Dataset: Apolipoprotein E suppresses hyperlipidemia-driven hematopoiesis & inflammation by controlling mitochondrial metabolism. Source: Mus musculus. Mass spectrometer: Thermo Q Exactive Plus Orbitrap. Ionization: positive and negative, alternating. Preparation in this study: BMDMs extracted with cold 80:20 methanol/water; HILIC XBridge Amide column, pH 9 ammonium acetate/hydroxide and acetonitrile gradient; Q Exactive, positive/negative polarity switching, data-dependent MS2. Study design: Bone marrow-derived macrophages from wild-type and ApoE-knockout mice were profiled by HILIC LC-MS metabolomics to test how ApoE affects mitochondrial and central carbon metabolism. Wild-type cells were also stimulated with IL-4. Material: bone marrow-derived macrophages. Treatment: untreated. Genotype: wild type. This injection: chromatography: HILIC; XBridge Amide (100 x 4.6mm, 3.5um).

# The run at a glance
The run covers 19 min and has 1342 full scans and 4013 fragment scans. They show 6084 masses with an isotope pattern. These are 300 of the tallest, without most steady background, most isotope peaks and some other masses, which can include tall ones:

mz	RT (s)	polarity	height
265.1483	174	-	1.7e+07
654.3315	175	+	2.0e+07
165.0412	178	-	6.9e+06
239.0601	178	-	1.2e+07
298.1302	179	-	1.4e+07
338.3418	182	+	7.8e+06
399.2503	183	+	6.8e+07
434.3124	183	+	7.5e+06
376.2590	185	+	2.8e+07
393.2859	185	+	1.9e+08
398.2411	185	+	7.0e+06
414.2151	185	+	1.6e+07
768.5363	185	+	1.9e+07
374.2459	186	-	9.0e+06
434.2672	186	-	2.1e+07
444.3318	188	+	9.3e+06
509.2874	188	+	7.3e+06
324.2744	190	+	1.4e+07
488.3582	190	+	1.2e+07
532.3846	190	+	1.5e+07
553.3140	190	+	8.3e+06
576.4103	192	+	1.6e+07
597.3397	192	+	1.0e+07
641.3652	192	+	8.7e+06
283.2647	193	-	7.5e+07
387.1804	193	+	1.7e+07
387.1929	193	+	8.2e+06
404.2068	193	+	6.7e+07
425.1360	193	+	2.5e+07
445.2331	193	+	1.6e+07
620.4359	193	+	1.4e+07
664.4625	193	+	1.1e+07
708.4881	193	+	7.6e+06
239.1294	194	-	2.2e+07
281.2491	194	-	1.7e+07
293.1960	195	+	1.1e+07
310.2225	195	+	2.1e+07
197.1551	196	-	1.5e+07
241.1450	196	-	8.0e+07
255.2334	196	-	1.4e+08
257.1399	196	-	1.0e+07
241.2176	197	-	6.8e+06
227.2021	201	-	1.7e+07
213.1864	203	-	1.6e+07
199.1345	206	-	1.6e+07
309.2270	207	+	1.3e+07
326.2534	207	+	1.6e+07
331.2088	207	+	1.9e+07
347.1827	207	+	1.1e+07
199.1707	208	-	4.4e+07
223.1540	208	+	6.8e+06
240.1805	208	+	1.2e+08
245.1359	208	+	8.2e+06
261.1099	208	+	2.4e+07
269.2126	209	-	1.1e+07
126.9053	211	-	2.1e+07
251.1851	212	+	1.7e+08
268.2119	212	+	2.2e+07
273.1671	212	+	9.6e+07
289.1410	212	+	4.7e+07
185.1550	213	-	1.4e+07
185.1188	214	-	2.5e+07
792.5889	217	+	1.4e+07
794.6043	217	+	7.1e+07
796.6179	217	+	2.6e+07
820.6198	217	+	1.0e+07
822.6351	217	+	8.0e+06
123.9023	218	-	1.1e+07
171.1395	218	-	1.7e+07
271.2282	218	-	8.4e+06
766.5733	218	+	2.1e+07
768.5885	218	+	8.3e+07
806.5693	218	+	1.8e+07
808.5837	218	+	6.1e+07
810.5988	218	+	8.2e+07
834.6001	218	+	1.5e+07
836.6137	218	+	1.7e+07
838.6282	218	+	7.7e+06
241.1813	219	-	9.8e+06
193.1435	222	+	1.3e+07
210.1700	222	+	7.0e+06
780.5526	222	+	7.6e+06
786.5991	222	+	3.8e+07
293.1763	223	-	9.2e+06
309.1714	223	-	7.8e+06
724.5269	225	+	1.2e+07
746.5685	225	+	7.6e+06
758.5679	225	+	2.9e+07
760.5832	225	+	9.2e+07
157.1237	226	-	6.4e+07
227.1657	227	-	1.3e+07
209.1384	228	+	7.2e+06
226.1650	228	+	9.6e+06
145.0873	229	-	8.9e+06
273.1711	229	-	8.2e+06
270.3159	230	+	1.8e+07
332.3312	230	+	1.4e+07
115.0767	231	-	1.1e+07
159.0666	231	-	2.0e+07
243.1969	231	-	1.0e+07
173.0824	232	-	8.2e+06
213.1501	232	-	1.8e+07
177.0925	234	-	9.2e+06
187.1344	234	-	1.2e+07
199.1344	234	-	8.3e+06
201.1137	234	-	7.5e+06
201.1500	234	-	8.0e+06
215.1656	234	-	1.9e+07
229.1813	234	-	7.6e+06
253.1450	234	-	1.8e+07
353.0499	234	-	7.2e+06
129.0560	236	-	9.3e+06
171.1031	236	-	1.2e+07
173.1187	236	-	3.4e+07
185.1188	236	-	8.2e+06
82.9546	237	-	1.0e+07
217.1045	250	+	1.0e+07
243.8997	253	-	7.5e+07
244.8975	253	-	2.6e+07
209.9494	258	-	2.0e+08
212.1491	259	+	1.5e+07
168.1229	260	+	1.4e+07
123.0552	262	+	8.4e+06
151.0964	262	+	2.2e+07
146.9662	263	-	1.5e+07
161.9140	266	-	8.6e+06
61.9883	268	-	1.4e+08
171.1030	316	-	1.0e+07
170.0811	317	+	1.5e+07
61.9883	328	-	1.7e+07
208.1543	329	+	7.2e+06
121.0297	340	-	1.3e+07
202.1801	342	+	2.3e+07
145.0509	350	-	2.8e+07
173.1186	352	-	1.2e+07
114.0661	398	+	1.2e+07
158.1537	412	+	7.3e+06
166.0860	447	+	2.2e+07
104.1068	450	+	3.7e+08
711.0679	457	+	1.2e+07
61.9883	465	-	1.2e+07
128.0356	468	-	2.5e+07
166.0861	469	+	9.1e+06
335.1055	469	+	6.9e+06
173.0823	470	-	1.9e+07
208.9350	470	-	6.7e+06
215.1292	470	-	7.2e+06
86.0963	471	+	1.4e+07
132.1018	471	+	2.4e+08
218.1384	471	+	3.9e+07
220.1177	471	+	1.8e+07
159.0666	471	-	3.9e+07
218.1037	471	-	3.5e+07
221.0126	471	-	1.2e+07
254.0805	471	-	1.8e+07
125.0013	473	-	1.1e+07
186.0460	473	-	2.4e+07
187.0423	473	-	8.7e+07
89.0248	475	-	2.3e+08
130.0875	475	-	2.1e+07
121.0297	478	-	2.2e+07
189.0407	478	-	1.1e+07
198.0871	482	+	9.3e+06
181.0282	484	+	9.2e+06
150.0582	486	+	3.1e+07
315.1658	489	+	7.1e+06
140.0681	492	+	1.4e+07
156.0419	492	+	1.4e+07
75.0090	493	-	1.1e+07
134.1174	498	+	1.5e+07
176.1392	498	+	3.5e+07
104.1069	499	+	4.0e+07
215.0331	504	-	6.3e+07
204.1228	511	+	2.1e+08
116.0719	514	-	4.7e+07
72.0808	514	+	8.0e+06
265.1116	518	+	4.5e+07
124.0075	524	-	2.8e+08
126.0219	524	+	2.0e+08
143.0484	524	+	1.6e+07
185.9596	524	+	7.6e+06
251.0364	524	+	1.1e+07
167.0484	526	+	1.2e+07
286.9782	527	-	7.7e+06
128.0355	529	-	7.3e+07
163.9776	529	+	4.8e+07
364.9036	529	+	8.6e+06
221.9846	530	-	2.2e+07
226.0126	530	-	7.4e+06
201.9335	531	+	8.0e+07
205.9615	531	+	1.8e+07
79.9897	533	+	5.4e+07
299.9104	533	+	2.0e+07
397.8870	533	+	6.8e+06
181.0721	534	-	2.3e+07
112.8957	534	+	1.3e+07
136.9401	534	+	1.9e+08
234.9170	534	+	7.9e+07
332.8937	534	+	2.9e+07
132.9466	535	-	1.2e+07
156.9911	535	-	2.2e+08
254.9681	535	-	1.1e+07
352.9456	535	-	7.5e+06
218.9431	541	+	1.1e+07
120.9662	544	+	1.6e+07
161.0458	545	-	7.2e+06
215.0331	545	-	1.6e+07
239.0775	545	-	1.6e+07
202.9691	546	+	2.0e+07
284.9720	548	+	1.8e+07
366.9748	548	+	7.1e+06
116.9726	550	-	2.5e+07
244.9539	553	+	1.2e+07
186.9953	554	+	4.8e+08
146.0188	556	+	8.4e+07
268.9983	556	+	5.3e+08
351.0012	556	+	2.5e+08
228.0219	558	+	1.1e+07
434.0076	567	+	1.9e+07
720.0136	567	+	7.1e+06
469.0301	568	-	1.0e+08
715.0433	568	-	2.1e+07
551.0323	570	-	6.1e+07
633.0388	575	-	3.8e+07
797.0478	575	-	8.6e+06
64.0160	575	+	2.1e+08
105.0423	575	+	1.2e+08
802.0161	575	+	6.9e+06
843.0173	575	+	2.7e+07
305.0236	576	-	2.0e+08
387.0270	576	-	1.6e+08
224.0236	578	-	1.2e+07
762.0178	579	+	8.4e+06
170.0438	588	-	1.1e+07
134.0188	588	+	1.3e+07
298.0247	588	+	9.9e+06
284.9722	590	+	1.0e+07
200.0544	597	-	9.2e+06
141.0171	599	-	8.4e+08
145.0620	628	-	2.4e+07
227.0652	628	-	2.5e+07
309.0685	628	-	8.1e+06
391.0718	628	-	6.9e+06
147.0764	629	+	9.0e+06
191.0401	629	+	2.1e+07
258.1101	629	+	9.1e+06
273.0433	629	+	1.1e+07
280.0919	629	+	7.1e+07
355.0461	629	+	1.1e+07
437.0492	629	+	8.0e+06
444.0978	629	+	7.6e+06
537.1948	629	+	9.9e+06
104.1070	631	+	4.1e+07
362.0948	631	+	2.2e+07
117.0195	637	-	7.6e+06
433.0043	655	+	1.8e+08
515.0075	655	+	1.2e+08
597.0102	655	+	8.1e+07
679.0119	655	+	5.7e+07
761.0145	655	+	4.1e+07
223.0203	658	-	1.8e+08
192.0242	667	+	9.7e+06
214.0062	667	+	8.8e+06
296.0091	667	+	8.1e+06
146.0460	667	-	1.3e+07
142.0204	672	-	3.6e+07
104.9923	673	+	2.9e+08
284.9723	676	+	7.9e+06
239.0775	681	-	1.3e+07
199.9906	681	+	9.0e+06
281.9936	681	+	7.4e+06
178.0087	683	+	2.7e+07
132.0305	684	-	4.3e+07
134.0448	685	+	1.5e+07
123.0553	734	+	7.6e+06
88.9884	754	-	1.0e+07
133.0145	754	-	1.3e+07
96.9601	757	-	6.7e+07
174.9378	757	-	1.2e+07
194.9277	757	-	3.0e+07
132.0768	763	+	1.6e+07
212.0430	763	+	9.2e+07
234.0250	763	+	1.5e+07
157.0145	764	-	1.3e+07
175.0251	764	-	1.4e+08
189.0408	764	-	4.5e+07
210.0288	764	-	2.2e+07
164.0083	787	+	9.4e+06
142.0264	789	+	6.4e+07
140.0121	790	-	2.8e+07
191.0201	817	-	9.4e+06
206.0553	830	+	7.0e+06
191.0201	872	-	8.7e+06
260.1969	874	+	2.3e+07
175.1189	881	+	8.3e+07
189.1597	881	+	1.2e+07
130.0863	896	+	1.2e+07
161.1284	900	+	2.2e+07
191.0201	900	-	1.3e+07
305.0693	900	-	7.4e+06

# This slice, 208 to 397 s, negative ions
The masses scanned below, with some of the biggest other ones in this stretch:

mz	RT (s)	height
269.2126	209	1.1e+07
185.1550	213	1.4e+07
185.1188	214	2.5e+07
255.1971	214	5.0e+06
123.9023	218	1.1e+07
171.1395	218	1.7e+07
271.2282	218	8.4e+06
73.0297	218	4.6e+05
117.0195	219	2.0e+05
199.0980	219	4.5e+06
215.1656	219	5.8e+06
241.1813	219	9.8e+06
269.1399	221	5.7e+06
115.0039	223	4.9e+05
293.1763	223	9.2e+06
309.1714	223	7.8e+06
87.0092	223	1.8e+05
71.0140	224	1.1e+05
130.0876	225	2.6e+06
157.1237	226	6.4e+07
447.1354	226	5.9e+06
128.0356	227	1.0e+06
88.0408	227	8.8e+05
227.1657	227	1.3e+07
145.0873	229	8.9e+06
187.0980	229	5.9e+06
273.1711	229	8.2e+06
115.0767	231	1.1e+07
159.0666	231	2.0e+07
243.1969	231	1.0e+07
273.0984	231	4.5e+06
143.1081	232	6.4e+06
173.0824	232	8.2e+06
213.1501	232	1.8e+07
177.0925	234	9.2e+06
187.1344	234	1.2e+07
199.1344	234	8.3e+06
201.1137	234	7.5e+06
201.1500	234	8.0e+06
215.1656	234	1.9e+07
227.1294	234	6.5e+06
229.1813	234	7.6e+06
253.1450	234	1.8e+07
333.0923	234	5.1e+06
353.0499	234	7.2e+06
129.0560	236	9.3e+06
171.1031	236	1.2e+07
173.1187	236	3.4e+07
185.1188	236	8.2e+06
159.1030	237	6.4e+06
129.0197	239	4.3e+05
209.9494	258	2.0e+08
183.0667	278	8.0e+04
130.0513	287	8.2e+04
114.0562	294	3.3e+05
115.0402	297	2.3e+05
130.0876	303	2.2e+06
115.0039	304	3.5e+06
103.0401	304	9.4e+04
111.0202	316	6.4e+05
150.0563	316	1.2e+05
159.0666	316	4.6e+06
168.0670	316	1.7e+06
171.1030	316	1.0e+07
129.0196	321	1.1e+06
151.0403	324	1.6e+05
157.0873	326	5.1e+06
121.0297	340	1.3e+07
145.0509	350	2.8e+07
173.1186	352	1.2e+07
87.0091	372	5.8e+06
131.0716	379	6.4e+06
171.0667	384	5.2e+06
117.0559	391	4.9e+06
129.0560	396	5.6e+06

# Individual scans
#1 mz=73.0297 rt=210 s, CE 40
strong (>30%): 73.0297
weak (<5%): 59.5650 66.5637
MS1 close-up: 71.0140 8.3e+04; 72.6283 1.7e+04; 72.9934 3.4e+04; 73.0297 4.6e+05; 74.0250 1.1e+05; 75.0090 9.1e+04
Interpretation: Tentative composition C3H5O2-. This scan alone may not settle the call.

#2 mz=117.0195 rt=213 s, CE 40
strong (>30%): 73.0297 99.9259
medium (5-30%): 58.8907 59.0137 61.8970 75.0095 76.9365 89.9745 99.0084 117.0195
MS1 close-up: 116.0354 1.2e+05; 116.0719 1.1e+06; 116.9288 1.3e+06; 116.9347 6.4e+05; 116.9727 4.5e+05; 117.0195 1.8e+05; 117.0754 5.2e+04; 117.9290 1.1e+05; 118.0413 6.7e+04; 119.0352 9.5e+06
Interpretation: The ion is C4H5O4-. This scan alone may not settle the call. The spectrum may be mixed.
Peak assignments: 59.0137 = C2H3O2- (C2H2O2 lost); 73.0297 = C3H5O2- (CO2 lost); 75.0095 = C2H3O3- (C2H2O lost); 99.0084 = C4H3O3- (H2O lost); 117.0195 = C4H5O4- (precursor)

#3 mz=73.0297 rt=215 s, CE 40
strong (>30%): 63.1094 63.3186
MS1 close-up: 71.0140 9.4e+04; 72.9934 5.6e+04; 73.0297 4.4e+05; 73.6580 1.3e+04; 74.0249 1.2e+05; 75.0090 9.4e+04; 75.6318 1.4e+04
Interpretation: Tentative composition C3H5O2-. This scan alone may not settle the call. Much of the strong signal is not assigned to this ion.

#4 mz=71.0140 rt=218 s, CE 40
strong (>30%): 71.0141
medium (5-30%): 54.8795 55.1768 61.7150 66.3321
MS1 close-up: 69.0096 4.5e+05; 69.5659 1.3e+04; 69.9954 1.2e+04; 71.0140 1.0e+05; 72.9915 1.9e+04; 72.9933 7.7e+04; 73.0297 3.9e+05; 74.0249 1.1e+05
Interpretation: The ion is C3H3O2-. This scan alone may not settle the call.

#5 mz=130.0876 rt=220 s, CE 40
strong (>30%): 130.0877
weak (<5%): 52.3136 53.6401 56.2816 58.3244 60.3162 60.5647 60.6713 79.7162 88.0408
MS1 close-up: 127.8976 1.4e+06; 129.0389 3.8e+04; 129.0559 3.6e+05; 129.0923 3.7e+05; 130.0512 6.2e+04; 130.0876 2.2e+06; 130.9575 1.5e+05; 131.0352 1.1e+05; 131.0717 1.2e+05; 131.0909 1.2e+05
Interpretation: The ion is C6H12NO2-. This scan alone may not settle the call.

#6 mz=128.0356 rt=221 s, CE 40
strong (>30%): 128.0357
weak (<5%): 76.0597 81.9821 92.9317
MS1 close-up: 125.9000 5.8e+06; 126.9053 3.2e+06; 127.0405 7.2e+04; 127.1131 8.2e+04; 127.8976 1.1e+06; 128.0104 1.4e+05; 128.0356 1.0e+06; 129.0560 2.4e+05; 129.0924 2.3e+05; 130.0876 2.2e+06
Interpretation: Tentative composition C5H6NO3-. The spectrum may be mixed.

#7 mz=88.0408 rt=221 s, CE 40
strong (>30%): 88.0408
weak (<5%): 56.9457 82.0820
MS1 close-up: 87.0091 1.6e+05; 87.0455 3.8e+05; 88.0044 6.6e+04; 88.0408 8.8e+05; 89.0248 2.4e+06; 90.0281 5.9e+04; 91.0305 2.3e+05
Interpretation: Tentative composition C3H6NO2-. This scan alone may not settle the call.

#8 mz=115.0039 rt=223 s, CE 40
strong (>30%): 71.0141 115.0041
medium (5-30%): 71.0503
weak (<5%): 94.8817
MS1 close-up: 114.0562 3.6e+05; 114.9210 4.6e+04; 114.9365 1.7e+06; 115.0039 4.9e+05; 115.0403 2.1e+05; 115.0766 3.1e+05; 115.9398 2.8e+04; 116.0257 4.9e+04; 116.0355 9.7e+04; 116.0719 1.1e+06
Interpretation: Ion C4H3O4-, likely [M-H]- of C4H4O4; structure open.
Ranked candidates for C4H4O4 [M-H]-: Fumaric acid, O=C(O)C=CC(=O)O (0.22); 3-hydroxy-4-oxobut-2-enoic acid, O=CC(O)=CC(=O)O (0.06); 2-methyl-3-oxooxirane-2-carboxylic acid, CC1(C(=O)O)OC1=O (0.04); not listed (0.68)
Peak assignments: 71.0141 = C3H3O2- (CO2 lost); 115.0041 = C4H3O4- (precursor)

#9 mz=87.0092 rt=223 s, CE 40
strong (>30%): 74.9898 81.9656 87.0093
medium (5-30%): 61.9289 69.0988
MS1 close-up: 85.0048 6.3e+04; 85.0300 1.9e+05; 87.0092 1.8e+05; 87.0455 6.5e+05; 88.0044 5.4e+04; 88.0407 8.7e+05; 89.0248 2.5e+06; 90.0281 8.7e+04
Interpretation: Tentative composition C3H3O3-. The spectrum may be mixed.

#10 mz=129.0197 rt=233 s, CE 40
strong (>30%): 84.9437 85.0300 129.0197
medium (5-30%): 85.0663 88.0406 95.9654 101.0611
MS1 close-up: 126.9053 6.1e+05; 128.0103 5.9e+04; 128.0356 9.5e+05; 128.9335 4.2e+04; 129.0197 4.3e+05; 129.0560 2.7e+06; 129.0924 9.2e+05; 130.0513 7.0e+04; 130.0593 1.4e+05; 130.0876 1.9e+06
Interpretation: Ion C5H5O4-, likely [M-H]- of C5H6O4; structure open.
Ranked candidates for C5H6O4 [M-H]-: Itaconic acid, C=C(CC(=O)O)C(=O)O (0.29); 2-(4-oxooxetan-2-yl)acetic acid, O=C(O)CC1CC(=O)O1 (0.04); O=C1CCC(C(=O)O)O1 (0.03); not listed (0.64)
Peak assignments: 85.0300 = C4H5O2- (CO2 lost); 129.0197 = C5H5O4- (precursor)

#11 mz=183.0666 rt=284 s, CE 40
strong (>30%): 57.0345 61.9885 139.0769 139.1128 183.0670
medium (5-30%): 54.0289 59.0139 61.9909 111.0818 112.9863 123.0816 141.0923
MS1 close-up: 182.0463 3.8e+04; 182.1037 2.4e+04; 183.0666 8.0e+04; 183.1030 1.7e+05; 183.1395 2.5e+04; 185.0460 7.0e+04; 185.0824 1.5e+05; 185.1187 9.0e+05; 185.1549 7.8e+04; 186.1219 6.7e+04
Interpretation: The ion is C9H11O4-.
Peak assignments: 57.0345 = C3H5O- (C6H6O3 lost); 59.0139 = C2H3O2- (C7H8O2 lost); 111.0818 = C7H11O- (C2O3 lost); 139.0769 = C8H11O2- (CO2 lost); 183.0670 = C9H11O4- (precursor)

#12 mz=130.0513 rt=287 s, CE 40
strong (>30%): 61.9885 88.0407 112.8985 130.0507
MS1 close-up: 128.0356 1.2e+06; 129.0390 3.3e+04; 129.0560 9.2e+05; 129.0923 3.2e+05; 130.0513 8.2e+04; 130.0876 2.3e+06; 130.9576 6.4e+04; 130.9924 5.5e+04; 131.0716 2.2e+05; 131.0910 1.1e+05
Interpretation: The ion is C5H8NO3-.
Peak assignments: 88.0407 = C3H6NO2- (C2H2O lost); 130.0507 = C5H8NO3- (precursor)

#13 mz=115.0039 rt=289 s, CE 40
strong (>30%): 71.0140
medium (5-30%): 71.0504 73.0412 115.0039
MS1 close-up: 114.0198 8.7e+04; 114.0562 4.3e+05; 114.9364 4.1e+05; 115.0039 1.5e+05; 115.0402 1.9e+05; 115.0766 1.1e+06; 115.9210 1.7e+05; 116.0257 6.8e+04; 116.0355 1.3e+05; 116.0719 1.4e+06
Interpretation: Ion C4H3O4-, likely [M-H]- of C4H4O4; structure open.
Ranked candidates for C4H4O4 [M-H]-: Fumaric acid, O=C(O)C=CC(=O)O (0.26); 5,5-dihydroxyfuran-2-one, O=C1C=CC(O)(O)O1 (0.08); 3-hydroxy-4-oxobut-2-enoic acid, O=CC(O)=CC(=O)O (0.07); not listed (0.59)
Peak assignments: 71.0140 = C3H3O2- (CO2 lost); 115.0039 = C4H3O4- (precursor)

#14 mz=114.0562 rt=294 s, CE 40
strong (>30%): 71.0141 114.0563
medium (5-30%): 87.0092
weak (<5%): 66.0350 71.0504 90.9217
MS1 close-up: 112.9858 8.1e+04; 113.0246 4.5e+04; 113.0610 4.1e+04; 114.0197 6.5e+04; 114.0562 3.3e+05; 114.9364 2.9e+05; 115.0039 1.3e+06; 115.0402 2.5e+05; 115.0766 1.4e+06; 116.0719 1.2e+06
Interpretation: Ion C5H8NO2-, likely [M-H]- of C5H9NO2; structure open.
Ranked candidates for C5H9NO2 [M-H]-: 3-aminocyclobutane-1-carboxylic acid, NC1CC(C(=O)O)C1 (0.12); 4-methylazetidine-2-carboxylic acid, CC1CC(C(=O)O)N1 (0.05); 1-methylazetidine-2-carboxylic acid, CN1CCC1C(=O)O (0.04); 2-aminocyclobutane-1-carboxylic acid, NC1CCC1C(=O)O (0.04); not listed (0.75)
Peak assignments: 66.0350 = C4H4N- (CH4O2 lost); 71.0141 = C3H3O2- (C2H5N lost); 114.0563 = C5H8NO2- (precursor)

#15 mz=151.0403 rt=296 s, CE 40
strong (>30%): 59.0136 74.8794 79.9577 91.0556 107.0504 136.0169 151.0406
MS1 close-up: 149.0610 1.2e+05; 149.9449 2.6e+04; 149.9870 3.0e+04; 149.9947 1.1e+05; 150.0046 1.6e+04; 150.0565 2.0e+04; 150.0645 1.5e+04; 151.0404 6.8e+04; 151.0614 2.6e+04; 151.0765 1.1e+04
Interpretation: Ion C8H7O3-, likely [M-H]- of C8H8O3; structure open.
Ranked candidates for C8H8O3 [M-H]-: Vanillin, COc1cc(C=O)ccc1O (0.16); 3,4-Methylenedioxyanisole, COc1ccc2c(c1)OCO2 (0.10); 2-Hydroxy-5-methoxybenzaldehyde, COc1ccc(O)c(C=O)c1 (0.09); Ortho-Vanillin, COc1cccc(C=O)c1O (0.07); not listed (0.58)
Peak assignments: 59.0136 = C2H3O2- (C6H4O lost); 107.0504 = C7H7O- (CO2 lost); 136.0169 = C7H4O3-•; 151.0406 = C8H7O3- (precursor)

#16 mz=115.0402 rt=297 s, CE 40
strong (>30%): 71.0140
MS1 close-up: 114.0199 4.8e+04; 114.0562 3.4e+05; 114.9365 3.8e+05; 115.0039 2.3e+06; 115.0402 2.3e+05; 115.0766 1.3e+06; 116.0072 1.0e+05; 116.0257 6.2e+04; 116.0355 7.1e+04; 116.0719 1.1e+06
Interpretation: The ion is C5H7O3-.
Peak assignments: 71.0140 = C3H3O2- (C2H4O lost)

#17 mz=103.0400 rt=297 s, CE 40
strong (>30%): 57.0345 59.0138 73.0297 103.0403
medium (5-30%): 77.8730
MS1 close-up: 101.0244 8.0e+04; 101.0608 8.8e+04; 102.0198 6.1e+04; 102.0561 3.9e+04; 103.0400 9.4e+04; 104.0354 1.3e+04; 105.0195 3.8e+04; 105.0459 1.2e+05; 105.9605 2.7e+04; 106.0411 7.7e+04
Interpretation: The ion is C4H7O3-. Likely class: Organooxygen compounds.
Peak assignments: 57.0345 = C3H5O- (CH2O2 lost); 59.0138 = C2H3O2- (C2H4O lost); 73.0297 = C3H5O2- (CH2O lost); 103.0403 = C4H7O3- (precursor)

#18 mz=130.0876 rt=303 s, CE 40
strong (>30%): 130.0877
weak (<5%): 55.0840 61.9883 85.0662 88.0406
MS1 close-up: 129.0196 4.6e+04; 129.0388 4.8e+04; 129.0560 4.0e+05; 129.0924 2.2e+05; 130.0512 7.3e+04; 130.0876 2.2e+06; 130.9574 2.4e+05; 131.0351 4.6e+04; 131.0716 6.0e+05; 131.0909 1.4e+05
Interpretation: The ion is C6H12NO2-.
Peak assignments: 85.0662 = C5H9O- (CH3NO lost); 88.0406 = C3H6NO2- (C3H6 lost); 130.0877 = C6H12NO2- (precursor)

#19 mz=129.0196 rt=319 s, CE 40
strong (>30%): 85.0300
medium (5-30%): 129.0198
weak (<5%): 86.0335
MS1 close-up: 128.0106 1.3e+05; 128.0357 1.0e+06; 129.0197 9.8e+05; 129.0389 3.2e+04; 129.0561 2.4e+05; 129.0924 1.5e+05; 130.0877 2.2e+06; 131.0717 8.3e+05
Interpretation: Ion C5H5O4-, likely [M-H]- of C5H6O4; structure open.
Ranked candidates for C5H6O4 [M-H]-: Itaconic acid, C=C(CC(=O)O)C(=O)O (0.39); O=C1CCC(C(=O)O)O1 (0.07); 3-hydroxy-4-oxopent-2-enoic acid, CC(=O)C(O)=CC(=O)O (0.07); not listed (0.47)
Peak assignments: 85.0300 = C4H5O2- (CO2 lost); 129.0198 = C5H5O4- (precursor)

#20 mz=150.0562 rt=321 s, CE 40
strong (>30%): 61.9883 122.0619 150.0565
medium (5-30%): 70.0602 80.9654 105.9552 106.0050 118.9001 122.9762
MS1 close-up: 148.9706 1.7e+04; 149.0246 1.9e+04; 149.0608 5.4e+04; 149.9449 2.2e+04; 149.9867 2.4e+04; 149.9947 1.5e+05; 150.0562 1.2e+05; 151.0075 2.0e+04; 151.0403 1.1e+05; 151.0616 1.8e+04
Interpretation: The ion is C8H8NO2-. The spectrum may be mixed.

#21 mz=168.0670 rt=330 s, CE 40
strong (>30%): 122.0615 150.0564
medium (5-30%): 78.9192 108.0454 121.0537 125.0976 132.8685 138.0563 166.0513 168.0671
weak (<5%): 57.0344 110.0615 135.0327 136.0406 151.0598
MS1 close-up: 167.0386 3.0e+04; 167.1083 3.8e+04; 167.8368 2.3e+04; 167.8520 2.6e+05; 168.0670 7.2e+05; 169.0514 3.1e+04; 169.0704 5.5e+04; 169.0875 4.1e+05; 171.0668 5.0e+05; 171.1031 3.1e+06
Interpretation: Level 2: pyridoxine | C8H11NO3 | [M-H]- | C(O)c1cnc(C)c(O)c1CO. Belongs to Pyridines and derivatives.
Peak assignments: 108.0454 = C6H6NO- (C2H4O2 lost); 110.0615 = C6H8NO- (C2H2O2 lost); 122.0615 = C7H8NO- (CH2O2 lost); 138.0563 = C7H8NO2- (CH2O lost); 150.0564 = C8H8NO2- (H2O lost); 168.0671 = C8H10NO3- (precursor)

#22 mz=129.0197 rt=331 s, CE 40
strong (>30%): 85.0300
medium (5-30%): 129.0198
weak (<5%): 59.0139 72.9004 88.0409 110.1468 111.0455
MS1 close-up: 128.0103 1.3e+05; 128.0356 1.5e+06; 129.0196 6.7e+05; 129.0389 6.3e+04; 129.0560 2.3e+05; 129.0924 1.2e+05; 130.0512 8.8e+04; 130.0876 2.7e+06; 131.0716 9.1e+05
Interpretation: Ion C5H5O4-, likely [M-H]- of C5H6O4; structure open.
Ranked candidates for C5H6O4 [M-H]-: Itaconic acid, C=C(CC(=O)O)C(=O)O (0.20); 3-hydroxy-4-oxopent-2-enoic acid, CC(=O)C(O)=CC(=O)O (0.04); not listed (0.76)
Peak assignments: 85.0300 = C4H5O2- (CO2 lost); 129.0198 = C5H5O4- (precursor)

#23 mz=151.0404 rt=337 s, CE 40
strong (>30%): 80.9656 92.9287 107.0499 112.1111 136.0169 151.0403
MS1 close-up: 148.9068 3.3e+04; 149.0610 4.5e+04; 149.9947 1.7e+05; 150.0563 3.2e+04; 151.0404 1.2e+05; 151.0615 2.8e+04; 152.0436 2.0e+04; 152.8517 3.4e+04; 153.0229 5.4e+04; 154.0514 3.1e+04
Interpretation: Ion C8H7O3-, likely [M-H]- of C8H8O3; structure open.
Ranked candidates for C8H8O3 [M-H]-: 4-hydroxy-3-methylbenzoic acid, Cc1cc(C(=O)O)ccc1O (0.30); Tetrahydrophthalic anhydride, O=C1OC(=O)C2CC=CCC12 (0.05); not listed (0.65)
Peak assignments: 107.0499 = C7H7O- (CO2 lost); 136.0169 = C7H4O3-•; 151.0403 = C8H7O3- (precursor)

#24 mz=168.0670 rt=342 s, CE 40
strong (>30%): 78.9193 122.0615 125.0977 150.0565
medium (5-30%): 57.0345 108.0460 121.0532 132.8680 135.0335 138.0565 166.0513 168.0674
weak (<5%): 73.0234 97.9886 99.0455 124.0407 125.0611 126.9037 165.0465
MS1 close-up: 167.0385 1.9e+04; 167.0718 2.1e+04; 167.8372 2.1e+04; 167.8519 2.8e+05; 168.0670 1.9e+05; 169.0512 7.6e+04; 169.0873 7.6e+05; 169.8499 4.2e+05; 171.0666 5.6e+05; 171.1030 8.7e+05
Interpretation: The ion is C8H10NO3-.
Peak assignments: 57.0345 = C3H5O- (C5H5NO2 lost); 99.0455 = C5H7O2- (C3H3NO lost); 108.0460 = C6H6NO- (C2H4O2 lost); 122.0615 = C7H8NO- (CH2O2 lost); 124.0407 = C6H6NO2- (C2H4O lost); 138.0565 = C7H8NO2- (CH2O lost); 150.0565 = C8H8NO2- (H2O lost); 168.0674 = C8H10NO3- (precursor)

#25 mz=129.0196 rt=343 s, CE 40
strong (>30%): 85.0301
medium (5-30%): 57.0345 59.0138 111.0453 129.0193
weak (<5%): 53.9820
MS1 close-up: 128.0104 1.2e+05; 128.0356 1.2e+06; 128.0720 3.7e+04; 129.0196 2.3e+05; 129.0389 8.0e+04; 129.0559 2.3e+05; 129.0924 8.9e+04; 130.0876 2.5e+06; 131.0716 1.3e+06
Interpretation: Ion C5H5O4-, likely [M-H]- of C5H6O4; structure open.
Ranked candidates for C5H6O4 [M-H]-: Itaconic acid, C=C(CC(=O)O)C(=O)O (0.13); 3,4-dioxopentanoic acid, CC(=O)C(=O)CC(=O)O (0.06); 3-acetyloxirane-2-carboxylic acid, CC(=O)C1OC1C(=O)O (0.05); not listed (0.76)
Peak assignments: 57.0345 = C3H5O- (C2O3 lost); 59.0138 = C2H3O2- (C3H2O2 lost); 85.0301 = C4H5O2- (CO2 lost); 129.0193 = C5H5O4- (precursor)

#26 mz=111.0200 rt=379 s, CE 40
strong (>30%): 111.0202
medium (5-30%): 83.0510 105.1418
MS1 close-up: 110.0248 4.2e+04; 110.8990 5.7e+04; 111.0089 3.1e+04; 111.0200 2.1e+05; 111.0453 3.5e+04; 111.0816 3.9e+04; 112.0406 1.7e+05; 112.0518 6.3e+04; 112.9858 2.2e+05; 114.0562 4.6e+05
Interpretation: The ion is C4H3N2O2-. This scan alone may not settle the call.

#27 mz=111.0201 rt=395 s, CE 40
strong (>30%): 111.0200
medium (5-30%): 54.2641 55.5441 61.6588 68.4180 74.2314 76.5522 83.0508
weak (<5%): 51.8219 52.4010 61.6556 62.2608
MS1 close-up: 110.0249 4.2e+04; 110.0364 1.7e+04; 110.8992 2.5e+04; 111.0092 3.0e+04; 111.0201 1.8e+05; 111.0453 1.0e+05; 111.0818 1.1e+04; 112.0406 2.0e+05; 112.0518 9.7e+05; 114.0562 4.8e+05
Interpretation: The ion is C4H3N2O2-. This scan alone may not settle the call.

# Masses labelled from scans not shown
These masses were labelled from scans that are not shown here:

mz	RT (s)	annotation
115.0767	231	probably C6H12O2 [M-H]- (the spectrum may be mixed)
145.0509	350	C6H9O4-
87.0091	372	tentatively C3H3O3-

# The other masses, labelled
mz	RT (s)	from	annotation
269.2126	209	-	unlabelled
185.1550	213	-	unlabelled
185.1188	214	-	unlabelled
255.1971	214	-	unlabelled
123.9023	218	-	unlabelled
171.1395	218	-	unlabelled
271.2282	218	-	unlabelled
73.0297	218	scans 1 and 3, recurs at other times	tentatively C3H5O2- (perhaps background, or a peak's tail)
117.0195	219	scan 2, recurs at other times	probably C4H5O4- (the spectrum may be mixed) (perhaps background, or a peak's tail)
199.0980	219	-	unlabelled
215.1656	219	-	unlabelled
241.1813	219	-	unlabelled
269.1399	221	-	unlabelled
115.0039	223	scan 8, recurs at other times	probably C4H4O4 [M-H]- (perhaps background, or a peak's tail)
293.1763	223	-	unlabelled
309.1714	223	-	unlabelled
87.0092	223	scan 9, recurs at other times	tentatively C3H3O3- (the spectrum may be mixed) (perhaps background, or a peak's tail)
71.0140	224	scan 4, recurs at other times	probably C3H3O2- (perhaps background, or a peak's tail)
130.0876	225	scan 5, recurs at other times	probably C6H12NO2- (perhaps background, or a peak's tail)
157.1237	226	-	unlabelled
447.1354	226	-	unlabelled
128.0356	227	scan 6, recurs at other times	tentatively C5H6NO3- (the spectrum may be mixed) (perhaps background, or a peak's tail)
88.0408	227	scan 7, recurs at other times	tentatively C3H6NO2- (perhaps background, or a peak's tail)
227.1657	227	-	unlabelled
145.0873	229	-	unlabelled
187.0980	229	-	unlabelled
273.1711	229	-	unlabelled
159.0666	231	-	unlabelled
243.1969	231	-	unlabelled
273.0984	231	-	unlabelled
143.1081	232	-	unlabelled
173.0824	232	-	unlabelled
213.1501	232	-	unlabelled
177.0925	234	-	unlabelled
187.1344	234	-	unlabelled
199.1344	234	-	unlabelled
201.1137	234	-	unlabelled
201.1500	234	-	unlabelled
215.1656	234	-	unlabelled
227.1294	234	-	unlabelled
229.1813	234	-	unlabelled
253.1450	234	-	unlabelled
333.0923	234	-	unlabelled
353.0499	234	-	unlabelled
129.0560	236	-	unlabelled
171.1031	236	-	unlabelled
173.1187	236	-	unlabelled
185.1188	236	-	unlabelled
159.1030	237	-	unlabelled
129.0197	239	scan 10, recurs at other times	probably C5H6O4 [M-H]- (perhaps background, or a peak's tail)
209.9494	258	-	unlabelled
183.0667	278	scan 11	C9H11O4-
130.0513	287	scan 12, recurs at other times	C5H8NO3- (perhaps background, or a peak's tail)
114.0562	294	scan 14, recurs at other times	probably C5H9NO2 [M-H]- (perhaps background, or a peak's tail)
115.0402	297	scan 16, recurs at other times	C5H7O3- (perhaps background, or a peak's tail)
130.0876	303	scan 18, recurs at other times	C6H12NO2- (perhaps background, or a peak's tail)
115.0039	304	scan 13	probably C4H4O4 [M-H]-
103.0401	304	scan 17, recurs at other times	C4H7O3- (perhaps background, or a peak's tail)
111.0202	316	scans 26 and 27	probably C4H3N2O2-
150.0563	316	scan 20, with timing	C8H8NO2-, probably an in-source fragment of the molecule that gives 168.0670 (putatively pyridoxine)
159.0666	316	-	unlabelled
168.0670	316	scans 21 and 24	putatively pyridoxine, C8H11NO3 [M-H]-
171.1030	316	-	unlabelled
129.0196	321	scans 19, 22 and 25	probably C5H6O4 [M-H]-
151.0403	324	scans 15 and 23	probably C8H8O3 [M-H]-
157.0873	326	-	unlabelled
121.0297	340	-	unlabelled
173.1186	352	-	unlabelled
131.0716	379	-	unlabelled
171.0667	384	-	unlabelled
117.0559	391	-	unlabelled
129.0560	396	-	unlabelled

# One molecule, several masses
- At 316 s, 2 masses probably come from one molecule, putatively pyridoxine (C8H11NO3): 168.0670 [M-H]- and 150.0563 fragment.